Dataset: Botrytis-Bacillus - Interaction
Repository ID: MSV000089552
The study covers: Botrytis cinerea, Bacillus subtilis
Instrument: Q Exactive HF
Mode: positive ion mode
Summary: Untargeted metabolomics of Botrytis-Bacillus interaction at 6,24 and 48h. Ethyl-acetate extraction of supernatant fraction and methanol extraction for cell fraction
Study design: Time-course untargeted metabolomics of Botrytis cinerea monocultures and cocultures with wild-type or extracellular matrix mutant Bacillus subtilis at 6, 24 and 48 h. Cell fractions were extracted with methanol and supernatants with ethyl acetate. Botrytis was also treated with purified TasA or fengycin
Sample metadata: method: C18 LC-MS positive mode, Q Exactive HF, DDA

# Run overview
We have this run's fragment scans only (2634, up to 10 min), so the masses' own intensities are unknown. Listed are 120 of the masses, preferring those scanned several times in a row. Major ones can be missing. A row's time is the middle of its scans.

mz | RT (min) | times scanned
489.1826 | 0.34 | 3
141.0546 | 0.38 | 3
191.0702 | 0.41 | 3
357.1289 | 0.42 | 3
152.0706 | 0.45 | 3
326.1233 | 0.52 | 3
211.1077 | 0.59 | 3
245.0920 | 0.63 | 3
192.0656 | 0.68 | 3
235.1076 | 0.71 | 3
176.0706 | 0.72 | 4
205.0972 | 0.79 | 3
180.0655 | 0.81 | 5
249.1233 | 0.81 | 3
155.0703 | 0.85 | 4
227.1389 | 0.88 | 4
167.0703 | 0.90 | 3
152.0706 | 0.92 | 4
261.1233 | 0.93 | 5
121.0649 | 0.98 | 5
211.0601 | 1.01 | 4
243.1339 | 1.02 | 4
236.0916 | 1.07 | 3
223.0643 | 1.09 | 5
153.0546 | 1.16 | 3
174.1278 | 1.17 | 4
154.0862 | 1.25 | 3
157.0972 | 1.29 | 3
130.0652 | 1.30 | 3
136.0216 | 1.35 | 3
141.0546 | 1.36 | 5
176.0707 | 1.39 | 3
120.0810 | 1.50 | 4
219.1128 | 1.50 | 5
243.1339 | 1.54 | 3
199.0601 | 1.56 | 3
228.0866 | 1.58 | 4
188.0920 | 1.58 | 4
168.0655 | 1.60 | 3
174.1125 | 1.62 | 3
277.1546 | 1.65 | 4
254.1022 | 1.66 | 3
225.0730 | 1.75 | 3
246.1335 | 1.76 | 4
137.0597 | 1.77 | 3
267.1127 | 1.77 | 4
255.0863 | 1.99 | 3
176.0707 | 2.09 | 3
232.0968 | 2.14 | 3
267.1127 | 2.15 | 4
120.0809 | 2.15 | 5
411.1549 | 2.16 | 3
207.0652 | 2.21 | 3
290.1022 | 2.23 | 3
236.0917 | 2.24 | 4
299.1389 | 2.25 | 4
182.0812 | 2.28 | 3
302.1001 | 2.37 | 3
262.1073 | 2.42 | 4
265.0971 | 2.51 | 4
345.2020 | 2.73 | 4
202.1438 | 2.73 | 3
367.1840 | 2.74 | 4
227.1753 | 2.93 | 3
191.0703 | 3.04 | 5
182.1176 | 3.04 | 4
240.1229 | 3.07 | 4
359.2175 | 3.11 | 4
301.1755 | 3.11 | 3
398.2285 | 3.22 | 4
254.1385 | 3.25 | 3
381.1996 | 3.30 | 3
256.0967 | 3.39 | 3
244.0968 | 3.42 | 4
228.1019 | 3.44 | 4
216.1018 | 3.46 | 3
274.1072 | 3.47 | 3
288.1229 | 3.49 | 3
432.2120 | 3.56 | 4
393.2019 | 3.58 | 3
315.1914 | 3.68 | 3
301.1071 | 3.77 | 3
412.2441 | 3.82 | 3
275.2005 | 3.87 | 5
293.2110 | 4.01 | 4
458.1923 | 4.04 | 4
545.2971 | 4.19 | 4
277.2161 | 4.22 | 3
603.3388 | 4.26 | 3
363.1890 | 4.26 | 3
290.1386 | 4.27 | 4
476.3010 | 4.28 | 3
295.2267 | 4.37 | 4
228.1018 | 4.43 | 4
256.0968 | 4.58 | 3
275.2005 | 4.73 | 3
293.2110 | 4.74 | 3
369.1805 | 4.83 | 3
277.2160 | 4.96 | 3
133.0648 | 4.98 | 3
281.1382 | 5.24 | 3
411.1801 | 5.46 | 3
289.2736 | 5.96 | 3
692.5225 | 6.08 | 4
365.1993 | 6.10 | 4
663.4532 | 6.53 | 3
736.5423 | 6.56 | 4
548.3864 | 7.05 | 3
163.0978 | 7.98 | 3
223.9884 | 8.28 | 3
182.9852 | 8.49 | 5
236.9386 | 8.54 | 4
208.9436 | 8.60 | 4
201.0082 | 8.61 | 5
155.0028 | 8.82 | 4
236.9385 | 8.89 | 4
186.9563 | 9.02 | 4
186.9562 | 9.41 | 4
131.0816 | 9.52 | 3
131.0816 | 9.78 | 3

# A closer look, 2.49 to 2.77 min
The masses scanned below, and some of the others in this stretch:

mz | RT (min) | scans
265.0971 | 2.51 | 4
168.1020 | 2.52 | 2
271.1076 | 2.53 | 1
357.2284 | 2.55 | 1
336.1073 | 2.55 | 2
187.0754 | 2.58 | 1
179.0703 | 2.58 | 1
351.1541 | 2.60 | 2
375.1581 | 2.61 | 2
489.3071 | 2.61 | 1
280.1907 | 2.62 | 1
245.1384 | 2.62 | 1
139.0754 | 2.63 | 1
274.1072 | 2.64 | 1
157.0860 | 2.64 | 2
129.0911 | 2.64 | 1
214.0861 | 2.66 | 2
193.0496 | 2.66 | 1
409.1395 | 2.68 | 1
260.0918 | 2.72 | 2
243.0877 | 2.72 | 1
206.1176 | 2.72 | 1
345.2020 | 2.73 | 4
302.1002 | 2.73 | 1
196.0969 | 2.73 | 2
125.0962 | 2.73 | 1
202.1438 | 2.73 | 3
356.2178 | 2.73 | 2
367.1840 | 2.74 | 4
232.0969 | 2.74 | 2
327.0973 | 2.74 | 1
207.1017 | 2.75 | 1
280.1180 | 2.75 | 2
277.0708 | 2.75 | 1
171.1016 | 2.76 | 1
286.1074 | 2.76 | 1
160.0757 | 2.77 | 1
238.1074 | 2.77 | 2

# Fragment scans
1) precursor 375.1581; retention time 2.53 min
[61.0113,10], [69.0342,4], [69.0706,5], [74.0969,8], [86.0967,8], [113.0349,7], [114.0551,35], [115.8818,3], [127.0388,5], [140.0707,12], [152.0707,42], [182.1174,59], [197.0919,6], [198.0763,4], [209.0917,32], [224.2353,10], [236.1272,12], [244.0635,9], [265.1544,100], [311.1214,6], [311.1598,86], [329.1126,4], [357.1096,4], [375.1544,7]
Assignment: Small ions: 152.0707 C8H10NO2+, 140.0707 C7H10NO2+, 114.0551 C5H8NO2+, 113.0349 C4H5N2O2+, 86.0967 C5H12N+, 74.0969 C4H12N+.

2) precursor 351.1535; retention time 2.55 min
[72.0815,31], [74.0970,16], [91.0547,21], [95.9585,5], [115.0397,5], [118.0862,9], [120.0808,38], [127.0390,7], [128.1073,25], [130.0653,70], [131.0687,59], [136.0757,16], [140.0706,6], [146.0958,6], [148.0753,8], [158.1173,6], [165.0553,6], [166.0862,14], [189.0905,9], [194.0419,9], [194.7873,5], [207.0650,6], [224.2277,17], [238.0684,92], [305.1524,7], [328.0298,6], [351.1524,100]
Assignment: Tentative composition C15H24N2NaO6+. Another ion of the same compound would help confirm this. Confidence 0.58.
Peaks:
m/z 72.0815 C4H10N+
m/z 74.0970 C4H12N+
m/z 91.0547 C7H7+
m/z 115.0397 C5H7O3+
m/z 118.0862 C5H12NO2+
m/z 120.0808 C8H10N+
m/z 127.0390 C6H7O3+
m/z 128.1073 C7H14NO+
m/z 130.0653 C9H8N+
m/z 136.0757 C8H10NO+
m/z 140.0706 C7H10NO2+
m/z 146.0958 C10H12N+
m/z 148.0753 C9H10NO+
m/z 158.1173 C8H16NO2+
m/z 165.0553 C9H9O3+
m/z 166.0862 C9H12NO2+
m/z 194.0419 C7H9NNaO4+
m/z 207.0650 C11H11O4+
m/z 238.0684 C9H13NNaO5+
m/z 351.1524 precursor

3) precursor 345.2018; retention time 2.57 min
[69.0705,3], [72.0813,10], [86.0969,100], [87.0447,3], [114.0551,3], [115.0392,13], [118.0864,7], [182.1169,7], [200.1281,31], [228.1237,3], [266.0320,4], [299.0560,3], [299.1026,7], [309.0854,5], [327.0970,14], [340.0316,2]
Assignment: Ion C16H29N2O6+, likely [M+H]+ of C16H28N2O6; structure open. Confidence 0.96. Class: Carboxylic acids and derivatives.
Peaks:
m/z 72.0813 C4H10N+
m/z 86.0969 C5H12N+
m/z 115.0392 C5H7O3+
m/z 118.0864 C5H12NO2+
m/z 200.1281 C10H18NO3+

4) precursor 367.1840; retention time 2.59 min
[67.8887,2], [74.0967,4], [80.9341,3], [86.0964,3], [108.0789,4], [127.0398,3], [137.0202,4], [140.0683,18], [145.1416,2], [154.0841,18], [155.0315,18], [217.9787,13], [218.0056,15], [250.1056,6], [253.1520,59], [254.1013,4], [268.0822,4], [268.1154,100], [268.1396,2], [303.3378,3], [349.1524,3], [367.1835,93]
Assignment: Elutes with scan 3, and together they fit one molecule, C16H28N2O6, as [M+H]+ there and [M+Na]+ here. So this ion is probably C16H28N2NaO6+.
Peaks:
m/z 74.0967 C4H12N+
m/z 140.0683 C5H11NNaO2+
m/z 154.0841 C6H13NNaO2+
m/z 155.0315 C5H8NaO4+
m/z 250.1056 C11H17NNaO4+
m/z 253.1520 C11H22N2NaO3+
m/z 268.1154 C11H19NNaO5+ (C5H9NO lost)
m/z 367.1835 precursor

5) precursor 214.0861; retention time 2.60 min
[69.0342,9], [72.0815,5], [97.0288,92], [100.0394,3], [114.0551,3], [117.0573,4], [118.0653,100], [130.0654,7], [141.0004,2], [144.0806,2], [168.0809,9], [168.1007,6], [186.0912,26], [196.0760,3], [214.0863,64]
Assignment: Composition C13H12NO2+; not identified further. Confidence 0.99.
Peaks:
m/z 69.0342 C4H5O+
m/z 97.0288 C5H5O2+
m/z 118.0653 C8H8N+ (C5H4O2 lost)
m/z 130.0654 C9H8N+ (C4H4O2 lost)
m/z 168.0809 C12H10N+ (CH2O2 lost)
m/z 186.0912 C12H12NO+ (CO lost)
m/z 214.0863 precursor

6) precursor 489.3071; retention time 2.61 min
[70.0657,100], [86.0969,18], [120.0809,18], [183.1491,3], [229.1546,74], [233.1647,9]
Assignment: Composition C26H41N4O5+; not identified further. Confidence 0.91. Class: Polypeptides.
Peaks:
m/z 70.0657 C4H8N+
m/z 86.0969 C5H12N+
m/z 120.0809 C8H10N+
m/z 229.1546 C11H21N2O3+
m/z 233.1647 C14H21N2O+

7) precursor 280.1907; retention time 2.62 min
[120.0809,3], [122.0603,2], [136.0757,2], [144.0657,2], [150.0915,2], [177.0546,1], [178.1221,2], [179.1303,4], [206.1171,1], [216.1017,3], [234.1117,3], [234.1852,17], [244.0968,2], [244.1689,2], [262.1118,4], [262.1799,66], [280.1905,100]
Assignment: Ion C16H26NO3+, likely [M+H]+ of C16H25NO3; structure open. Confidence 0.94.
Peaks:
m/z 234.1852 C15H24NO+ (CH2O2 lost)
m/z 262.1799 C16H24NO2+ (H2O lost)
m/z 280.1905 precursor

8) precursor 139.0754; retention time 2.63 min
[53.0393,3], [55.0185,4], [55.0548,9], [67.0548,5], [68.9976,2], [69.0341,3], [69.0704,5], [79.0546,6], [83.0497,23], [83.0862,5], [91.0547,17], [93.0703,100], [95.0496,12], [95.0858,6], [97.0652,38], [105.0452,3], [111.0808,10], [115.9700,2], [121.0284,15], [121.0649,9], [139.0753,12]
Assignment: Ion C8H11O2+, likely [M+H]+ of C8H10O2; structure open. Confidence 0.92.
Peaks:
m/z 55.0548 C4H7+ (C4H4O2 lost)
m/z 67.0548 C5H7+ (C3H4O2 lost)
m/z 69.0704 C5H9+ (C3H2O2 lost)
m/z 79.0546 C6H7+ (C2H4O2 lost)
m/z 83.0497 C5H7O+ (C3H4O lost)
m/z 83.0862 C6H11+ (C2O2 lost)
m/z 91.0547 C7H7+ (CH4O2 lost)
m/z 93.0703 C7H9+ (CH2O2 lost)
m/z 95.0496 C6H7O+ (C2H4O lost)
m/z 95.0858 C7H11+ (CO2 lost)
m/z 97.0652 C6H9O+ (C2H2O lost)
m/z 111.0808 C7H11O+ (CO lost)
m/z 121.0649 C8H9O+ (H2O lost)
m/z 139.0753 precursor

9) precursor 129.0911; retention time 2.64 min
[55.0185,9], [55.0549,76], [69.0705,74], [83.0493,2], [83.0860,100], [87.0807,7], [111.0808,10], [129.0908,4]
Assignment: Ion C7H13O2+, likely [M+H]+ of C7H12O2; structure open. Confidence 0.94.
Possible structures for C7H12O2 [M+H]+ (probability):
4% CCC1CCCC(=O)O1
4% 4-butan-2-yloxetan-2-one, CCC(C)C1CC(=O)O1
4% CC1CCC(=O)OC1C
88% not listed
Peaks:
m/z 55.0185 C3H3O+ (C4H10O lost)
m/z 55.0549 C4H7+ (C3H6O2 lost)
m/z 69.0705 C5H9+ (C2H4O2 lost)
m/z 83.0860 C6H11+ (CH2O2 lost)
m/z 87.0807 C5H11O+ (C2H2O lost)
m/z 111.0808 C7H11O+ (H2O lost)
m/z 129.0908 precursor

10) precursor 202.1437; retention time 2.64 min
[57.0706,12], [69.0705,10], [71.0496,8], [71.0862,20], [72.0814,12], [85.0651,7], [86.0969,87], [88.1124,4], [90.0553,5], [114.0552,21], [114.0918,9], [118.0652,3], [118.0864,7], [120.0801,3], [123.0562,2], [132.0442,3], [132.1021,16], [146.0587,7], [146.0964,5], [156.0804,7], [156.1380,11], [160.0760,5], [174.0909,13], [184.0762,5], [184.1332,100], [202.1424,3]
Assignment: Ion C10H20NO3+, likely [M+H]+ of C10H19NO3; structure open. Confidence 0.94. Class: Carboxylic acids and derivatives.
Peaks:
m/z 57.0706 C4H9+
m/z 69.0705 C5H9+
m/z 71.0496 C4H7O+
m/z 71.0862 C5H11+
m/z 72.0814 C4H10N+
m/z 85.0651 C5H9O+
m/z 86.0969 C5H12N+
m/z 90.0553 C3H8NO2+
m/z 114.0552 C5H8NO2+ (C5H12O lost)
m/z 114.0918 C6H12NO+ (C4H8O2 lost)
m/z 118.0864 C5H12NO2+ (C5H8O lost)
m/z 132.1021 C6H14NO2+ (C4H6O lost)
m/z 156.1380 C9H18NO+ (CH2O2 lost)
m/z 184.1332 C10H18NO2+ (H2O lost)
m/z 202.1424 precursor

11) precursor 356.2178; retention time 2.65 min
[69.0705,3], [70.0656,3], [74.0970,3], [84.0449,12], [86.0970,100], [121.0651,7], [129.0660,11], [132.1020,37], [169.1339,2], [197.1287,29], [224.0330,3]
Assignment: Composition C17H30N3O5+; not identified further. Confidence 1.00.
Peaks:
m/z 84.0449 C4H6NO+
m/z 86.0970 C5H12N+
m/z 121.0651 C8H9O+
m/z 129.0660 C5H9N2O2+
m/z 132.1020 C6H14NO2+
m/z 197.1287 C10H17N2O2+

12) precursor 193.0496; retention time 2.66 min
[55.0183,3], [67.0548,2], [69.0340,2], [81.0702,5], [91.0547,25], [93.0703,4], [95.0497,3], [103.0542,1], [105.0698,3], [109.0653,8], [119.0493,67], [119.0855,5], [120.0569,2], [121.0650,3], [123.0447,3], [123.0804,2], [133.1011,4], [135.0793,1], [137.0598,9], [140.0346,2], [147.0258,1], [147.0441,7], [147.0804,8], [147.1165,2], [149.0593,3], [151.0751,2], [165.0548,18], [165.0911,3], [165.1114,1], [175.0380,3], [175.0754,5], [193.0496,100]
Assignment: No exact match. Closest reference: Cantharidin, CC12C(=O)OC(=O)C1(C)C1CCC2O1 ([M+H]+ 197.0808), shifted by -4.0313 (-H4). 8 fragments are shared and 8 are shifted. Formula C10H8O4, [M+H]+. The link is tentative.
Peaks:
m/z 69.0340 C4H5O+
m/z 91.0547 C7H7+
m/z 93.0703 C7H9+ (C3O4 lost)
m/z 95.0497 C6H7O+ (C4H2O3 lost)
m/z 103.0542 C8H7+ (C2H2O4 lost)
m/z 105.0698 C8H9+ (C2O4 lost)
m/z 109.0653 C7H9O+ (C3O3 lost)
m/z 119.0493 C8H7O+ (C2H2O3 lost)
m/z 121.0650 C8H9O+ (C2O3 lost)
m/z 123.0447 C7H7O2+ (C3H2O2 lost)
m/z 137.0598 C8H9O2+ (C2O2 lost)
m/z 147.0441 C9H7O2+ (CH2O2 lost)
m/z 165.0548 C9H9O3+ (CO lost)
m/z 193.0496 precursor

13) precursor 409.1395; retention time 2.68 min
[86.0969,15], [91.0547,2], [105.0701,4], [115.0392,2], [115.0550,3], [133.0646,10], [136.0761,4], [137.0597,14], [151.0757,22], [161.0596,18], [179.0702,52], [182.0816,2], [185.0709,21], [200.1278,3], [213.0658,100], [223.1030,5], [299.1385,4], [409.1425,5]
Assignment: Small ions: 151.0757 C9H11O2+, 86.0969 C5H12N+. Often a marker: 86.0969 (leucine or isoleucine immonium); isomers are possible.

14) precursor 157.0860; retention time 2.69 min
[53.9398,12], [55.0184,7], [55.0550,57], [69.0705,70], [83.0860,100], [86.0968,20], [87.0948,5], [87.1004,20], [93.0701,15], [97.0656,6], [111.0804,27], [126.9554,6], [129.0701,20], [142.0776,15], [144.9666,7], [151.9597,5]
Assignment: Losses from the precursor: CH2O2 to 111.0804, CH2O2 + H2O to 93.0701, C2H2O3 to 83.0860. Small ions: 111.0804 C7H11O+, 93.0701 C7H9+, 83.0860 C6H11+, 69.0705 C5H9+, 55.0184 C3H3O+.

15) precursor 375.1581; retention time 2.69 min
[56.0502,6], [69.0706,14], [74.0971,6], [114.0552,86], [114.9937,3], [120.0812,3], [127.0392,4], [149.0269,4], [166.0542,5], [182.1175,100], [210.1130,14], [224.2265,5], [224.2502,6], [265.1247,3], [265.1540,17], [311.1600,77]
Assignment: Small ions: 114.0552 C5H8NO2+, 74.0971 C4H12N+. Ranked ion formulas (unconfirmed): C16H27N2O6S+, score 0.37.

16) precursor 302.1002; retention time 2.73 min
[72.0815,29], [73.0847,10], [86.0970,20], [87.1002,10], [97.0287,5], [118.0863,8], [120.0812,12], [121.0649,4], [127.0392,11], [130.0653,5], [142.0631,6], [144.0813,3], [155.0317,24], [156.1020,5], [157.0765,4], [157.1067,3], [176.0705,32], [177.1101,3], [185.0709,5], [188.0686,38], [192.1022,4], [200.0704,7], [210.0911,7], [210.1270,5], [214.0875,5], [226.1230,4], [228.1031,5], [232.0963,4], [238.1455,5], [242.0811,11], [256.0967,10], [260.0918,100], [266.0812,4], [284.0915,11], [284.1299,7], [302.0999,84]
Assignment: Ion C14H17NNaO5+, likely [M+Na]+ of C14H17NO5; structure open. Confidence 0.96. Class: Carboxylic acids and derivatives.
Possible structures for C14H17NO5 [M+Na]+ (probability):
10% 5-[[(1S)-1-carboxy-2-phenylethyl]amino]-5-oxopentanoic acid, O=C(O)CCCC(=O)NC(Cc1ccccc1)C(=O)O
90% not listed
Peaks:
m/z 72.0815 C4H10N+
m/z 86.0970 C5H12N+
m/z 97.0287 C5H5O2+
m/z 118.0863 C5H12NO2+
m/z 120.0812 C8H10N+
m/z 121.0649 C8H9O+
m/z 127.0392 C6H7O3+
m/z 130.0653 C9H8N+
m/z 142.0631 C8H9NNa+
m/z 155.0317 C5H8NaO4+
m/z 156.1020 C8H14NO2+
m/z 176.0705 C10H10NO2+
m/z 188.0686 C9H11NNaO2+
m/z 200.0704 C12H10NO2+
m/z 210.0911 C14H12NO+
m/z 214.0875 C13H12NO2+
m/z 228.1031 C14H14NO2+
m/z 242.0811 C14H12NO3+
m/z 260.0918 C14H14NO4+
m/z 302.0999 precursor

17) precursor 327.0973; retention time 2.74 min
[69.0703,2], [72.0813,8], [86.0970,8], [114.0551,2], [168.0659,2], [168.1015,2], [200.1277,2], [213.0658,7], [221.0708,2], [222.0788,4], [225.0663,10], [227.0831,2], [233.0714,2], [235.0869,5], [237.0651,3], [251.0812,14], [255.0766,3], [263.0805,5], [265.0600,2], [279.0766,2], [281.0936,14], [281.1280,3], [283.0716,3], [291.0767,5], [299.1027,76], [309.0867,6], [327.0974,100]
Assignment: Composition C17H15N2O5+; not identified further. Confidence 0.99.
Peaks:
m/z 213.0658 C12H9N2O2+
m/z 225.0663 C13H9N2O2+
m/z 235.0869 C15H11N2O+ (C2H4O4 lost)
m/z 251.0812 C15H11N2O2+ (C2H4O3 lost)
m/z 281.0936 C16H13N2O3+ (CH2O2 lost)
m/z 291.0767 C17H11N2O3+ (2 H2O lost)
m/z 299.1027 C16H15N2O4+ (CO lost)
m/z 327.0974 precursor

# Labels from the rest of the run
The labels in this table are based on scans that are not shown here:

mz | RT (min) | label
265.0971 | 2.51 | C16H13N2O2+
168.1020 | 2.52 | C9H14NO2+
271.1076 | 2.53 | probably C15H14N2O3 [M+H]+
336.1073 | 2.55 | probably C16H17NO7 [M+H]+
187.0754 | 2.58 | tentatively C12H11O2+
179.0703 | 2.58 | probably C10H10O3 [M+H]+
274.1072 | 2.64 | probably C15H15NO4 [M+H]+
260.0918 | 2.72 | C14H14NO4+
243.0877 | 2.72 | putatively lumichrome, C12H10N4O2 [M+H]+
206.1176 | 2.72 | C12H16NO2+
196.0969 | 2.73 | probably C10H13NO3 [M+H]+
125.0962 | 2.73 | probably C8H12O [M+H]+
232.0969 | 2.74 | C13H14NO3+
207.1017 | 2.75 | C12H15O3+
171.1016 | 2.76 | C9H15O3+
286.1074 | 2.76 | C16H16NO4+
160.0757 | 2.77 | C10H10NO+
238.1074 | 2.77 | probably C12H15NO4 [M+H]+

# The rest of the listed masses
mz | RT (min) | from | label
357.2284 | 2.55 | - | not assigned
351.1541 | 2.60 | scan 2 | tentatively C15H24N2NaO6+
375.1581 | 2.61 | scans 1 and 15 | not assigned
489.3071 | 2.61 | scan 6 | C26H41N4O5+
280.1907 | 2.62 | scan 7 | probably C16H25NO3 [M+H]+
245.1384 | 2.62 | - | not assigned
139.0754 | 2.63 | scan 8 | probably C8H10O2 [M+H]+
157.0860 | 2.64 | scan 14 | not assigned
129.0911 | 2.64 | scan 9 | probably C7H12O2 [M+H]+
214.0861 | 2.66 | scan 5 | C13H12NO2+
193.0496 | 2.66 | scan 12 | probably C10H8O4 [M+H]+
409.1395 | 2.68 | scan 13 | not assigned
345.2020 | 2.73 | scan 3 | probably C16H28N2O6 [M+H]+
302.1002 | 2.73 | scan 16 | probably C14H17NO5 [M+Na]+
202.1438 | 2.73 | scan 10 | probably C10H19NO3 [M+H]+
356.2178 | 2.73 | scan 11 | C17H30N3O5+
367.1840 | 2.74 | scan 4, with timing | probably [M+Na]+ of the molecule that gives 345.2020 (C16H28N2O6)
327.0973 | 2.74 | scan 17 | C17H15N2O5+
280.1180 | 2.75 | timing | probably [M+H]+ of the molecule that gives 302.1002 (C14H17NO5)
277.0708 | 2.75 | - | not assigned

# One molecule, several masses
- At 2.73 min, 2 masses probably come from one molecule, C16H28N2O6: 345.2020 [M+H]+ and 367.1840 [M+Na]+.
- At 2.73 min, 2 masses probably come from one molecule, C14H17NO5: 302.1002 [M+Na]+ and 280.1180 [M+H]+.